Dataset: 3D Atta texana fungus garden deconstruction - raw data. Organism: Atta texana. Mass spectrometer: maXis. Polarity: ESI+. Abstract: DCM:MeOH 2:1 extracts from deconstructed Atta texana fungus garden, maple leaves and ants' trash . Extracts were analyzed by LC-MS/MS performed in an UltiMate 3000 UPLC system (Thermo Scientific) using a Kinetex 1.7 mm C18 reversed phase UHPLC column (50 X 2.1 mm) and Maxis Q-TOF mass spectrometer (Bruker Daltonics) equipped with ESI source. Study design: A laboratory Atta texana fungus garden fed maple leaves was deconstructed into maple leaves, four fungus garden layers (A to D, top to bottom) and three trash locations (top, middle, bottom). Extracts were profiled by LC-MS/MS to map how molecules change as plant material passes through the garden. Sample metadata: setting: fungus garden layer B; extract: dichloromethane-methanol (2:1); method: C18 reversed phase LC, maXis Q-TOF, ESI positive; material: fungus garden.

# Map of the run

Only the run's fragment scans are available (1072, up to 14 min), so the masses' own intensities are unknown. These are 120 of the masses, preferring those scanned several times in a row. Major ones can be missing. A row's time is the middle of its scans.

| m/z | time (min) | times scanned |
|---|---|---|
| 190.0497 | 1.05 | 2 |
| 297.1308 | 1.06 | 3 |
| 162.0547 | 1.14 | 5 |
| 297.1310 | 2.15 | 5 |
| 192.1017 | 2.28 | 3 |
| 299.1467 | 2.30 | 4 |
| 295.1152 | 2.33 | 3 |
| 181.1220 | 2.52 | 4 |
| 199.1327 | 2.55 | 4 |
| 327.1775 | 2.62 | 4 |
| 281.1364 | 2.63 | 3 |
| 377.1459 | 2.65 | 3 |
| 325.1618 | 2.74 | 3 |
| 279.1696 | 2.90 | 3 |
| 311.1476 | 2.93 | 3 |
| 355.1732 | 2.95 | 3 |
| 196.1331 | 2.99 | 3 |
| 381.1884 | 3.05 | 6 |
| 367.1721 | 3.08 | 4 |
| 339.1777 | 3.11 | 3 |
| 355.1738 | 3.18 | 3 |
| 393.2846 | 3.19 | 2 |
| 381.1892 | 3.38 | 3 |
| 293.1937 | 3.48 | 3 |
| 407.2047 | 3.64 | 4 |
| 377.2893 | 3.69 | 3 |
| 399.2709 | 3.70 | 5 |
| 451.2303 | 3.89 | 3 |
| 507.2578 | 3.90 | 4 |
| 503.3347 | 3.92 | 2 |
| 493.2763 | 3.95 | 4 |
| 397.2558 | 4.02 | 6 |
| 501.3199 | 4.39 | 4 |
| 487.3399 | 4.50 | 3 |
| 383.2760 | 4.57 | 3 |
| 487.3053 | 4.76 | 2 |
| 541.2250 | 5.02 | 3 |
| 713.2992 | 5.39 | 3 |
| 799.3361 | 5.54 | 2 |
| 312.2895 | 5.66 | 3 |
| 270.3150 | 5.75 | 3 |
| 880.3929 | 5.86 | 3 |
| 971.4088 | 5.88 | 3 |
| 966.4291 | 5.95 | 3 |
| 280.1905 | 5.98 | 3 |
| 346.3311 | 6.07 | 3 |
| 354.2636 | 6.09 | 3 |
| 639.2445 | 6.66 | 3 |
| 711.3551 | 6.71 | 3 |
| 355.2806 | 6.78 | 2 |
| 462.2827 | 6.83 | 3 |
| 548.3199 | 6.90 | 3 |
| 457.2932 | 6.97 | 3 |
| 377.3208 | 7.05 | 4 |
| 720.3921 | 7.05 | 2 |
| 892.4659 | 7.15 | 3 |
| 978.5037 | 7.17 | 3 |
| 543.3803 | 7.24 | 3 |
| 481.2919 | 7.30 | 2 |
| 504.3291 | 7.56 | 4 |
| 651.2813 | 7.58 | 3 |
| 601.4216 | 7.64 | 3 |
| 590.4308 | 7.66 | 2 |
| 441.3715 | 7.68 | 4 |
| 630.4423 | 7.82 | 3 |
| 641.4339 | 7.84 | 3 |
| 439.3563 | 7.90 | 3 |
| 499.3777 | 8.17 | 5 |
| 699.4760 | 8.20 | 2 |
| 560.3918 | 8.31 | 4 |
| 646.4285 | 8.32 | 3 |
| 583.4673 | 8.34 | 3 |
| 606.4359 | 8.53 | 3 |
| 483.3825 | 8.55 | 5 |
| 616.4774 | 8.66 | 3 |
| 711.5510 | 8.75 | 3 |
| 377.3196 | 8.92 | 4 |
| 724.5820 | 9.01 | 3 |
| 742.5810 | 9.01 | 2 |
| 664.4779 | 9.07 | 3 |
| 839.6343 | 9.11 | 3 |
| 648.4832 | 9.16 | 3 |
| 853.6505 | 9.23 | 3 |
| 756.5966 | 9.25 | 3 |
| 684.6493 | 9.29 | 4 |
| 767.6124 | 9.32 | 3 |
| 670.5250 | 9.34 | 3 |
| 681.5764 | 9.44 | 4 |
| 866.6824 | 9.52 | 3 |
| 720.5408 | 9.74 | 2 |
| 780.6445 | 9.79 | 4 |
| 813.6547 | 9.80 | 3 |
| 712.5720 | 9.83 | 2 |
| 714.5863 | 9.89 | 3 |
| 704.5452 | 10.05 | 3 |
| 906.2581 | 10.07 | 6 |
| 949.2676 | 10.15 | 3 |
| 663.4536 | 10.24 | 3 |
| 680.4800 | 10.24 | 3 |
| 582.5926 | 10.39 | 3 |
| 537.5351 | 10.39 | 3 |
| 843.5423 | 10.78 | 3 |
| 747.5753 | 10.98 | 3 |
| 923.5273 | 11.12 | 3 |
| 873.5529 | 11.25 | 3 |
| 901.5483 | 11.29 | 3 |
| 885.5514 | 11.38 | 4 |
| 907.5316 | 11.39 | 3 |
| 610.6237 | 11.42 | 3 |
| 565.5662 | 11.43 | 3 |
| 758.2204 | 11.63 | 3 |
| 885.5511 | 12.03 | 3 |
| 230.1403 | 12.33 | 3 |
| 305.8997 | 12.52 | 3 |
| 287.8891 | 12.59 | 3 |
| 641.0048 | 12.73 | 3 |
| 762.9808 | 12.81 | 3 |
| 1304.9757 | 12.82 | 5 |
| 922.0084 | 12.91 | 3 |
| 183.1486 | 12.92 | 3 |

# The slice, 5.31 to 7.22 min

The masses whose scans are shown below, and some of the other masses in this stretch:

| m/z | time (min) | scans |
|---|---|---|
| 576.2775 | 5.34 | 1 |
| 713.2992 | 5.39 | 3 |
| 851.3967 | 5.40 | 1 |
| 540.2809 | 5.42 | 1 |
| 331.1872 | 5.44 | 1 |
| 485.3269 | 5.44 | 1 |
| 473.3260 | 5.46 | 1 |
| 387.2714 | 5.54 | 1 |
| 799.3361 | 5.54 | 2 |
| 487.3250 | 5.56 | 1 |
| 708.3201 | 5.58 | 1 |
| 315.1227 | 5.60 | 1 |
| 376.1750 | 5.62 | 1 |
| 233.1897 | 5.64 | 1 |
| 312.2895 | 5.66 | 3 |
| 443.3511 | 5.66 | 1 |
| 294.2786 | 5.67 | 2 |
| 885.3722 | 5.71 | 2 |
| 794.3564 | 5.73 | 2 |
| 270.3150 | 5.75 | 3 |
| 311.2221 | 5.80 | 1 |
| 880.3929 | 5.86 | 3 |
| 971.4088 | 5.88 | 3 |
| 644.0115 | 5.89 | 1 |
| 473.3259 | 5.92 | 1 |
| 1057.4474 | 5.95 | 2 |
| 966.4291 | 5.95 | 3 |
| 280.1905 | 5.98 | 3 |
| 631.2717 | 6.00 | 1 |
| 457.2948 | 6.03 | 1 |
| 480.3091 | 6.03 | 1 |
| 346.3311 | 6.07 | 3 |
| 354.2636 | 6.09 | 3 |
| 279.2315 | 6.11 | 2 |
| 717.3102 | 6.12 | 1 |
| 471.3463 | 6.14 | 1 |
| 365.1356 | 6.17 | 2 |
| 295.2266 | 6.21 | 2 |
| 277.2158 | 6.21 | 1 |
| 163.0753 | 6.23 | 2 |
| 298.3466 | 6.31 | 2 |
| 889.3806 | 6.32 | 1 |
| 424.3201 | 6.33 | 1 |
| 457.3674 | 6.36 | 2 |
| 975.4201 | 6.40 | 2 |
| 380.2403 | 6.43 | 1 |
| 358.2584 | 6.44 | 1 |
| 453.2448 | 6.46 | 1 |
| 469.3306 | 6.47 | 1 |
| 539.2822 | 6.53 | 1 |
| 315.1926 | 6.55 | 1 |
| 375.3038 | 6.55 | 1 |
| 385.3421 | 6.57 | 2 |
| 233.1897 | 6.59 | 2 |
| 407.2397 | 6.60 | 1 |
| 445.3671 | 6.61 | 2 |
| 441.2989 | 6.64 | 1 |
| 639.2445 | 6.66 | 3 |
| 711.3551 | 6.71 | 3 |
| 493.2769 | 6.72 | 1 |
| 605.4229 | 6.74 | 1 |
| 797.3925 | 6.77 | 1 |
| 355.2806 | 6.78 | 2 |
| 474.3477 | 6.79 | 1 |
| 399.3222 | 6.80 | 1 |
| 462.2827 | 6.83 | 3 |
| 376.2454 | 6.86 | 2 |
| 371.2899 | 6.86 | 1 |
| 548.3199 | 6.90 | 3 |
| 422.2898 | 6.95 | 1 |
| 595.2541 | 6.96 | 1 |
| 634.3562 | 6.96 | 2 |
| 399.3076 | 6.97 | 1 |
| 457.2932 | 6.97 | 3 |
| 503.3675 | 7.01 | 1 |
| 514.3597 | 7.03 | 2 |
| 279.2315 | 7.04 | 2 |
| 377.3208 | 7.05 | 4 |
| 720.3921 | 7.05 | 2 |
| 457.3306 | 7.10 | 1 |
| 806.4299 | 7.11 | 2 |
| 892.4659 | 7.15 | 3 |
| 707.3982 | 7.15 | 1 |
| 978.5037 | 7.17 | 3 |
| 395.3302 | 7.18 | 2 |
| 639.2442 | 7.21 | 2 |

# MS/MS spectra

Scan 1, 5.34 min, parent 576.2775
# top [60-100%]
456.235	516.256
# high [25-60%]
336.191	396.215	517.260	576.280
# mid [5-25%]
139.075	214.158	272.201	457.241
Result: Tentative composition C29H39N5NaO6+. This scan alone may not settle the call. (p = 0.78).
Peak formulas, by exact mass:
576.280 C29H39N5NaO6+ precursor
516.256 C27H35N5NaO4+
396.215 C23H27N5Na+
272.201 C18H26NO+
214.158 C15H20N+
139.075 C8H11O2+

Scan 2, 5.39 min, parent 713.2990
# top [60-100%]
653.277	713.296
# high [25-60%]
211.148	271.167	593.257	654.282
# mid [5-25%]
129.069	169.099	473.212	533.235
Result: Tentative composition C32H50NaO16+. This scan alone may not settle the call. (p = 0.79).
Peak formulas, by exact mass:
713.296 C32H50NaO16+ precursor
653.277 C30H46NaO14+
533.235 C26H38NaO10+
473.212 C24H34NaO8+
271.167 C16H24NaO2+
211.148 C16H19+
129.069 C10H9+

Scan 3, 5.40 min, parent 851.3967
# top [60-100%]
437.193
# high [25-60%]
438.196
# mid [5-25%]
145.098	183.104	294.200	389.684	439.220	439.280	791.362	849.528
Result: Likely Eplerenone, COC(=O)C1CC2=CC(=O)CCC2(C)C23OC2CC2(C)C(CCC24CCC(=O)O4)C13 or a close isomer (C24H30O6, [2M+Na]+). This ion alone may not settle the call. (p = 0.73).
Peak formulas, by exact mass:
439.280 C26H40NaO4+

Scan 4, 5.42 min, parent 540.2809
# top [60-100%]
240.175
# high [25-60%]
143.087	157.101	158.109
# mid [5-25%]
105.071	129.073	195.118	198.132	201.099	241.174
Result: Tentative composition C27H42NO10+. This scan alone may not settle the call. (p = 0.80).
Peak formulas, by exact mass:
240.175 C17H22N+
195.118 C15H15+
158.109 C12H14+•
157.101 C12H13+
105.071 C8H9+

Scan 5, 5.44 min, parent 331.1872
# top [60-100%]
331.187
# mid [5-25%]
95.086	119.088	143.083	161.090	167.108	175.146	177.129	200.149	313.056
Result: Tentative composition C18H28NaO4+. This scan alone may not settle the call.

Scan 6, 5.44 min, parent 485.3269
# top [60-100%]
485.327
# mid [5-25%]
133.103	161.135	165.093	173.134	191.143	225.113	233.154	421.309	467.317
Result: Tentative composition C30H45O5+.

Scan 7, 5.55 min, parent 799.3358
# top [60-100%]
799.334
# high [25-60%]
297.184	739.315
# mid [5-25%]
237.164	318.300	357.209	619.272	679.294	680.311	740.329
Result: Neutral losses: C2H4O2 to 739.315, C6H12O6 to 619.272. No confident formula. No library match.

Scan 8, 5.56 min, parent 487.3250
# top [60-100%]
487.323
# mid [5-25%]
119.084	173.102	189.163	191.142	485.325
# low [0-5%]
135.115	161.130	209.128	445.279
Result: Neutral losses: C3H6 to 445.279. No confident formula. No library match.

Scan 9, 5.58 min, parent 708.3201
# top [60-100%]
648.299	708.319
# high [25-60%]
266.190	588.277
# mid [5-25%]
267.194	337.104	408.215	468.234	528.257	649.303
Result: Neutral losses: C2H4O2 to 648.299, C6H12O6 to 528.257. No confident formula. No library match.

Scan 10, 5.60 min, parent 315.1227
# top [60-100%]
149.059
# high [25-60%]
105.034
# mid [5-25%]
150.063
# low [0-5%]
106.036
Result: Likely Diethylene glycol dibenzoate, O=C(OCCOCCOC(=O)c1ccccc1)c1ccccc1 (C18H18O5, [M+H]+). (p = 0.84).
Peak formulas, by exact mass:
149.059 C9H9O2+
105.034 C7H5O+ benzoyl
Chance of each structure for C18H18O5 [M+H]+:
Diethylene glycol dibenzoate, O=C(OCCOCCOC(=O)c1ccccc1)c1ccccc1: 84%
something else: 16%

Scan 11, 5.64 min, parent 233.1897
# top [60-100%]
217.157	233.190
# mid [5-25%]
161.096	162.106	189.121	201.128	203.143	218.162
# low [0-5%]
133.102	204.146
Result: Composition C16H25O+; not identified further. This scan alone may not settle the call. (p = 0.96).
Peak formulas, by exact mass:
233.190 C16H25O+ precursor
217.157 C15H21O+
203.143 C14H19O+
161.096 C11H13O+
133.102 C10H13+

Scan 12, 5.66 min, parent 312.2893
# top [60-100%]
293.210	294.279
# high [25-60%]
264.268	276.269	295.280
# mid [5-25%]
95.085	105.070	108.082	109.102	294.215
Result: A weak lead: SPB 19:2;O2, C19H37NO2, [M+H]+. (p = 0.53).
Peak formulas, by exact mass:
294.279 C19H36NO+
276.269 C19H34N+
264.268 C18H34N+
109.102 C8H13+
105.070 C8H9+
95.085 C7H11+

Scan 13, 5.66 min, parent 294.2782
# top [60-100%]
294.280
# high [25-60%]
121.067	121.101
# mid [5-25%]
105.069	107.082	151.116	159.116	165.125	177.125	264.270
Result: Tentative composition C19H36NO+.

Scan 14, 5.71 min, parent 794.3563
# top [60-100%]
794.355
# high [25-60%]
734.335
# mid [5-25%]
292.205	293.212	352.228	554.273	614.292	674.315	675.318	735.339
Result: Neutral losses: C2H4O2 to 734.335, C6H12O6 to 614.292. No confident formula. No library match.

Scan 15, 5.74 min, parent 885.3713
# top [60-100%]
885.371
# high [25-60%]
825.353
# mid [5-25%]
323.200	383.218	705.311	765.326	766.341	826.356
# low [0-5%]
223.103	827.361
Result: Tentative composition C40H62NaO20+. (p = 0.58).
Peak formulas, by exact mass:
885.371 C40H62NaO20+ precursor
765.326 C36H54NaO16+
705.311 C34H50NaO14+
383.218 C22H32NaO4+
323.200 C22H27O2+

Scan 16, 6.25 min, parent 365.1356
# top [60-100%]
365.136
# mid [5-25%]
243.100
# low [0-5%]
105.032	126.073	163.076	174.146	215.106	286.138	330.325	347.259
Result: Tentative composition C20H22NaO5+.

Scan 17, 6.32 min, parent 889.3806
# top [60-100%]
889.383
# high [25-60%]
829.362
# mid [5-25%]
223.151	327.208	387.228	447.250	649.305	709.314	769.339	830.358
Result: Tentative composition C43H62NaO18+. (p = 0.84).
Peak formulas, by exact mass:
889.383 C43H62NaO18+ precursor
447.250 C27H36NaO4+
387.228 C25H32NaO2+

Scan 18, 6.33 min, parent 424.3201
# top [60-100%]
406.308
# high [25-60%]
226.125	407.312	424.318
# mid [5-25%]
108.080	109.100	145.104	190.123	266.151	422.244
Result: Tentative composition C28H42NO2+.

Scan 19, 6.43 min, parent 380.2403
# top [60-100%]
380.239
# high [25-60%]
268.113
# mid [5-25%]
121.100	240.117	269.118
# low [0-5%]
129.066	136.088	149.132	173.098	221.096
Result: Tentative composition C19H35NNaO5+. This scan alone may not settle the call.

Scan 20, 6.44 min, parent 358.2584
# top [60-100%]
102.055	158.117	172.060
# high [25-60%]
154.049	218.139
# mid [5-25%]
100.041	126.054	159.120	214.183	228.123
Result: C19H36NO5+; most likely C19H35NO5 as [M+H]+. No structure assigned. (p = 0.85). Class: Carboxylic acids and derivatives.
Peak formulas, by exact mass:
228.123 C11H18NO4+
218.139 C10H20NO4+
172.060 C7H10NO4+
158.117 C8H16NO2+
154.049 C7H8NO3+
102.055 C4H8NO2+

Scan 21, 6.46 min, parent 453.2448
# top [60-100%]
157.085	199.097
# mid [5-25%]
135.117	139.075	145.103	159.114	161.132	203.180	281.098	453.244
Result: C22H38NaO8+; most likely C22H38O8 as [M+Na]+. No structure assigned. This scan alone may not settle the call. (p = 0.81).
Peak formulas, by exact mass:
453.244 C22H38NaO8+ precursor
203.180 C15H23+
199.097 C10H15O4+
161.132 C12H17+
157.085 C8H13O3+
139.075 C8H11O2+
135.117 C10H15+

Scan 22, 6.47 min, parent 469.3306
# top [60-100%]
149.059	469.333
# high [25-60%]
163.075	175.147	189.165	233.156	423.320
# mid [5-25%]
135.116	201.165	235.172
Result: Composition C30H45O4+; not identified further. This scan alone may not settle the call.

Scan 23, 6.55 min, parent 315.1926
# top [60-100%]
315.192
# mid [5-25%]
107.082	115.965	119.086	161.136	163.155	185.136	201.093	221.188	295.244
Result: Tentative composition C18H28NaO3+. This scan alone may not settle the call.

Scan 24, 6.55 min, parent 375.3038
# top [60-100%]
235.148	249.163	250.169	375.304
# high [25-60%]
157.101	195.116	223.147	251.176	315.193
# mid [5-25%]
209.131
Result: Composition C28H39+; not identified further. This scan alone may not settle the call.

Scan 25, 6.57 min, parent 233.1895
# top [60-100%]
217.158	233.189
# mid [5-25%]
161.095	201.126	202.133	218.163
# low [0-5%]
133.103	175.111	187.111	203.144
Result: C16H25O+; most likely C16H24O as [M+H]+. No structure assigned. This scan alone may not settle the call. (p = 0.80).
Peak formulas, by exact mass:
233.189 C16H25O+ precursor
217.158 C15H21O+
203.144 C14H19O+
161.095 C11H13O+

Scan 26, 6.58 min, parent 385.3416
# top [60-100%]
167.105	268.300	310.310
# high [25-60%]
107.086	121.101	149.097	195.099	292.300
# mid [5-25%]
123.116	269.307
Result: Tentative composition C22H45N2O3+. This scan alone may not settle the call. (p = 0.79).
Peak formulas, by exact mass:
310.310 C20H40NO+
292.300 C20H38N+
268.300 C18H38N+
123.116 C9H15+
121.101 C9H13+
107.086 C8H11+

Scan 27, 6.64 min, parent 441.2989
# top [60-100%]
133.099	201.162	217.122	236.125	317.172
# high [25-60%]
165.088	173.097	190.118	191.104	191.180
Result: Tentative composition C28H41O4+.

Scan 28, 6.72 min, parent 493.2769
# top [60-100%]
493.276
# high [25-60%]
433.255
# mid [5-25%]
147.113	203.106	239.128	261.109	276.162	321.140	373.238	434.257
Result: Tentative composition C25H42NaO8+. (p = 0.86).
Peak formulas, by exact mass:
493.276 C25H42NaO8+ precursor
433.255 C23H38NaO6+
373.238 C23H33O4+
261.109 C13H18NaO4+
239.128 C13H19O4+
203.106 C13H15O2+

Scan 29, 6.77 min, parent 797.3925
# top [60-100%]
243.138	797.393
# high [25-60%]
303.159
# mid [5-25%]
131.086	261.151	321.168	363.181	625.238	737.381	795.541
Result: Small ions: 131.086 C10H11+. No confident formula. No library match.

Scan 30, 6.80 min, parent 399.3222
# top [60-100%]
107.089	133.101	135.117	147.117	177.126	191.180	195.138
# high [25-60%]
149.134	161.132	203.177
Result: Tentative composition C27H43O2+. (p = 0.82).
Peak formulas, by exact mass:
195.138 C12H19O2+
191.180 C14H23+
161.132 C12H17+
147.117 C11H15+
135.117 C10H15+
133.101 C10H13+

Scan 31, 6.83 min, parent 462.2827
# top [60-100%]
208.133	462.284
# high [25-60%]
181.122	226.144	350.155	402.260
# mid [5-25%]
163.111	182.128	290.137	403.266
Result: Tentative composition C24H41NNaO6+. (p = 0.62).
Peak formulas, by exact mass:
462.284 C24H41NNaO6+ precursor
402.260 C22H37NNaO4+
350.155 C16H25NNaO6+
290.137 C14H21NNaO4+
226.144 C12H20NO3+
208.133 C12H18NO2+
181.122 C11H17O2+
163.111 C11H15O+

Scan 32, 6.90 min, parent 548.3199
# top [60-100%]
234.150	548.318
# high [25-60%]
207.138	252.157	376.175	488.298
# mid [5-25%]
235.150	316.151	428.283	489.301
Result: Composition C28H47NNaO8+; not identified further. This scan alone may not settle the call.

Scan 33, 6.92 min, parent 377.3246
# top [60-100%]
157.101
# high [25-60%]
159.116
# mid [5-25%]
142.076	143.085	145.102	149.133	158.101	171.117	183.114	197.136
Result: Small ions: 171.117 C13H15+, 159.116 C12H15+, 157.101 C12H13+, 143.085 C11H11+. Tentative formulas, best first: C21H45O5+ 0.43. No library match.

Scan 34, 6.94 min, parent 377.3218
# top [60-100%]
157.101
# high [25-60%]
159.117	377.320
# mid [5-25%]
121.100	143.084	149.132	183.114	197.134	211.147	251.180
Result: Tentative composition C28H41+. (p = 0.75).
Peak formulas, by exact mass:
377.320 C28H41+ precursor
251.180 C19H23+
211.147 C16H19+
159.117 C12H15+
157.101 C12H13+
149.132 C11H17+
121.100 C9H13+

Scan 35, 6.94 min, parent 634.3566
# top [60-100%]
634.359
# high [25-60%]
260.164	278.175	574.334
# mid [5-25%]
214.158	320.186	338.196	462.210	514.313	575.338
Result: Tentative composition C32H53NNaO10+. (p = 0.56).
Peak formulas, by exact mass:
634.359 C32H53NNaO10+ precursor
574.334 C30H49NNaO8+
462.210 C22H33NNaO8+
338.196 C18H28NO5+
320.186 C18H26NO4+
278.175 C16H24NO3+
260.164 C16H22NO2+
214.158 C15H20N+

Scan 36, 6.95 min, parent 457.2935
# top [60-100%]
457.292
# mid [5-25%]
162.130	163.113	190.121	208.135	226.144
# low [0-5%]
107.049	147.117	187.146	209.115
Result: Tentative composition C28H41O5+. This scan alone may not settle the call.

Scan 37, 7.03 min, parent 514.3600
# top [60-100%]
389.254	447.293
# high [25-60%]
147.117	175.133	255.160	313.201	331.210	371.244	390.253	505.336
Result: Small ions: 147.117 C11H15+. No confident formula. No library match.

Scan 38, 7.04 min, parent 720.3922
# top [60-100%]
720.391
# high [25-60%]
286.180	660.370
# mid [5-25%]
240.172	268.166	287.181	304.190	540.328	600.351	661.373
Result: Neutral losses: C2H4O2 to 660.370, C6H12O6 to 540.328. No confident formula. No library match.

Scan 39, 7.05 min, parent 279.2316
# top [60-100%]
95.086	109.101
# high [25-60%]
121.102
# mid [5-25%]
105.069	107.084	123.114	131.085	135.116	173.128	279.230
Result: Composition C18H31O2+; not identified further. This scan alone may not settle the call. (p = 0.98).
Peak formulas, by exact mass:
279.230 C18H31O2+ precursor
135.116 C10H15+
131.085 C10H11+
109.101 C8H13+
105.069 C8H9+
95.086 C7H11+

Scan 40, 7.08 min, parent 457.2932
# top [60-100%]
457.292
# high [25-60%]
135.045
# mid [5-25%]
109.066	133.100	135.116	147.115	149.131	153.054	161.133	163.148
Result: Composition C28H41O5+; not identified further. This scan alone may not settle the call. (p = 0.95).
Peak formulas, by exact mass:
457.292 C28H41O5+ precursor
163.148 C12H19+
161.133 C12H17+
153.054 C8H9O3+
149.131 C11H17+
135.116 C10H15+
133.100 C10H13+
109.066 C7H9O+
Chance of each structure:
Ambruticin, CCC1OC(C(C)=CC(C)C=CC2C(C)C2C=CC2OC(CC(=O)O)CC(O)C2O)CC=C1C as [M+H-H2O]+: 6%
Tolypodiol, COC(=O)c1ccc2c(c1)CC1C(C)(CCC3C1(C)CC(O)C1C(C)(C)CCC(O)C13C)O2 as [M+H]+: 4%
COC=C(C#CC(=O)OC)C1CCC2C3CCC4CC(OC(C)=O)CCC4(C)C3CCC12C as [M+H]+: 3%
something else: 87%

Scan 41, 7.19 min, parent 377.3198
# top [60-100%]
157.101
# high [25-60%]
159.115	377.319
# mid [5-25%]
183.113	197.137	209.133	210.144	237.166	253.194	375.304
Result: Composition C28H41+; not identified further. This scan alone may not settle the call. (p = 0.90).
Peak formulas, by exact mass:
377.319 C28H41+ precursor
253.194 C19H25+
209.133 C16H17+
157.101 C12H13+

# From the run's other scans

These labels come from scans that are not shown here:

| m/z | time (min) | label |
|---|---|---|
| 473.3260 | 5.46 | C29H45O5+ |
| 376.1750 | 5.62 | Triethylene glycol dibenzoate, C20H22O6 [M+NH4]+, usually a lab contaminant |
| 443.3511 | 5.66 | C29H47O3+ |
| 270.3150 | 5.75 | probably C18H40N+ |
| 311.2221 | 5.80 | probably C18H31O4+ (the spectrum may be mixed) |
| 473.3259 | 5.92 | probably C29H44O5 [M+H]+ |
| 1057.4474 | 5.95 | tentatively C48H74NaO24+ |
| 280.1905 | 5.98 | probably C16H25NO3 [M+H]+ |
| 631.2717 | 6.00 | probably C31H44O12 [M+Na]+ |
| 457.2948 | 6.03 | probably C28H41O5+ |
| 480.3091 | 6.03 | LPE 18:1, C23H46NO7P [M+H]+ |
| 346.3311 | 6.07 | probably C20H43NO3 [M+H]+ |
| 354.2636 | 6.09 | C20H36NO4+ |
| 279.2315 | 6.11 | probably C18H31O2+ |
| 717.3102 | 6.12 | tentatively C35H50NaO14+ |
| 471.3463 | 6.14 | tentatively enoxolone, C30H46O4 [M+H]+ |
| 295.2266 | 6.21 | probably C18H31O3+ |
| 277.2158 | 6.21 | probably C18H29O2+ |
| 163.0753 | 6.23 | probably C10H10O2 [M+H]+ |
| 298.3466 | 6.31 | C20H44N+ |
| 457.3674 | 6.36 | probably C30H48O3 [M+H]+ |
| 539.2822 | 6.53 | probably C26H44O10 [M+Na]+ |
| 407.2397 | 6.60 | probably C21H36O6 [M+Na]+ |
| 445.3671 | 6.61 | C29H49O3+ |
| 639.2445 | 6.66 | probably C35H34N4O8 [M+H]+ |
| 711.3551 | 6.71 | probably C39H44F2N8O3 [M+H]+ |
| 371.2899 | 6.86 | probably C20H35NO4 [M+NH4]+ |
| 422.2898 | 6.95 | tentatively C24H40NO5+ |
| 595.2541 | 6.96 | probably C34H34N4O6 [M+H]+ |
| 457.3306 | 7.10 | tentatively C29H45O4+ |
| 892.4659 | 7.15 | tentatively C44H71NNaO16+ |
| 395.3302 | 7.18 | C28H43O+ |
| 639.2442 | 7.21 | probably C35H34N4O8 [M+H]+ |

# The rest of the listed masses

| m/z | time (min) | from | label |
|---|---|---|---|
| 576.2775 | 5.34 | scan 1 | tentatively C29H39N5NaO6+ |
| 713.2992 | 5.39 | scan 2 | tentatively C32H50NaO16+ |
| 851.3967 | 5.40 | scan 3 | likely Eplerenone or an isomer, C24H30O6 [2M+Na]+ |
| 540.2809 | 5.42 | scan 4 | tentatively C27H42NO10+ |
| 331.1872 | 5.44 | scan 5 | tentatively C18H28NaO4+ |
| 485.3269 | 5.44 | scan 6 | tentatively C30H45O5+ |
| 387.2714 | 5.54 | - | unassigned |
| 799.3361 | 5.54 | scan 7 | unassigned |
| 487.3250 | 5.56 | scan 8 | unassigned |
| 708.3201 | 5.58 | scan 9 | unassigned |
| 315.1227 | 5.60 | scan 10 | likely Diethylene glycol dibenzoate, C18H18O5 [M+H]+, usually a lab contaminant |
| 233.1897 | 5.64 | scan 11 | probably C16H25O+ |
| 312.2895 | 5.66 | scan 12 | tentatively SPB 19:2;O2, C19H37NO2 [M+H]+ |
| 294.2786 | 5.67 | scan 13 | tentatively C19H36NO+ |
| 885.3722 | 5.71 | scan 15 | tentatively C40H62NaO20+ |
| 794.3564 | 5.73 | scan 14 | unassigned |
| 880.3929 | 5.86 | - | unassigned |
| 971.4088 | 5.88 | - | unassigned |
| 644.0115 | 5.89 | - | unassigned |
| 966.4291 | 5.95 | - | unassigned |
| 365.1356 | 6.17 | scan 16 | tentatively C20H22NaO5+ |
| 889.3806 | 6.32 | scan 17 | tentatively C43H62NaO18+ |
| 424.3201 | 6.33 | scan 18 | tentatively C28H42NO2+ |
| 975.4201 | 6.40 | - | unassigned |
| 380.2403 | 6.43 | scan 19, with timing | probably [M+Na]+ of the molecule that gives 358.2584 (C19H35NO5) |
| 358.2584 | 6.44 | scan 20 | probably C19H35NO5 [M+H]+ |
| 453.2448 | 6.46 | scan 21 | probably C22H38O8 [M+Na]+ |
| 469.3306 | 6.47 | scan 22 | probably C30H45O4+ |
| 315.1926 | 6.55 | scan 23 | tentatively C18H28NaO3+ |
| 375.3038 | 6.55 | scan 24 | probably C28H39+ |
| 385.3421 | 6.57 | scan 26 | tentatively C22H45N2O3+ |
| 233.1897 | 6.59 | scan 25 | probably C16H24O [M+H]+ |
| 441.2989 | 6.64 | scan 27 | tentatively C28H41O4+ |
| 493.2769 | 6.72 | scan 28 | tentatively C25H42NaO8+ |
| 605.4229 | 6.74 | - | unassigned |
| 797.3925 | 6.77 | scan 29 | unassigned |
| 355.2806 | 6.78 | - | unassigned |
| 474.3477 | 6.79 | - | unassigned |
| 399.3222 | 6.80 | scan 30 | tentatively C27H43O2+ |
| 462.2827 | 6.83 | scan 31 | tentatively C24H41NNaO6+ |
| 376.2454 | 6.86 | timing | probably [M+Na]+ of the molecule that gives 371.2899 (C20H35NO4) |
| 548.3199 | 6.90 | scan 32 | probably C28H47NNaO8+ |
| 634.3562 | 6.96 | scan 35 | tentatively C32H53NNaO10+ |
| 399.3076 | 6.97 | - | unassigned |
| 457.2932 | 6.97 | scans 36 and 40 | tentatively C28H41O5+ |
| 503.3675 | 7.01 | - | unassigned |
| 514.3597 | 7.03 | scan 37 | unassigned |
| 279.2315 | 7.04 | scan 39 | probably C18H31O2+ |
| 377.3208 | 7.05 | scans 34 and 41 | tentatively C28H41+ |
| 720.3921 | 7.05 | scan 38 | unassigned |
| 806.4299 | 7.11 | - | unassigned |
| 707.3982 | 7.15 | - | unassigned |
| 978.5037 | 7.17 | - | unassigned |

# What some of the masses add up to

- At 6.44 min, 2 masses probably come from one molecule, C19H35NO5: 358.2584 [M+H]+ and 380.2403 [M+Na]+.
- At 6.86 min, 2 masses probably come from one molecule, C20H35NO4: 371.2899 [M+NH4]+ and 376.2454 [M+Na]+.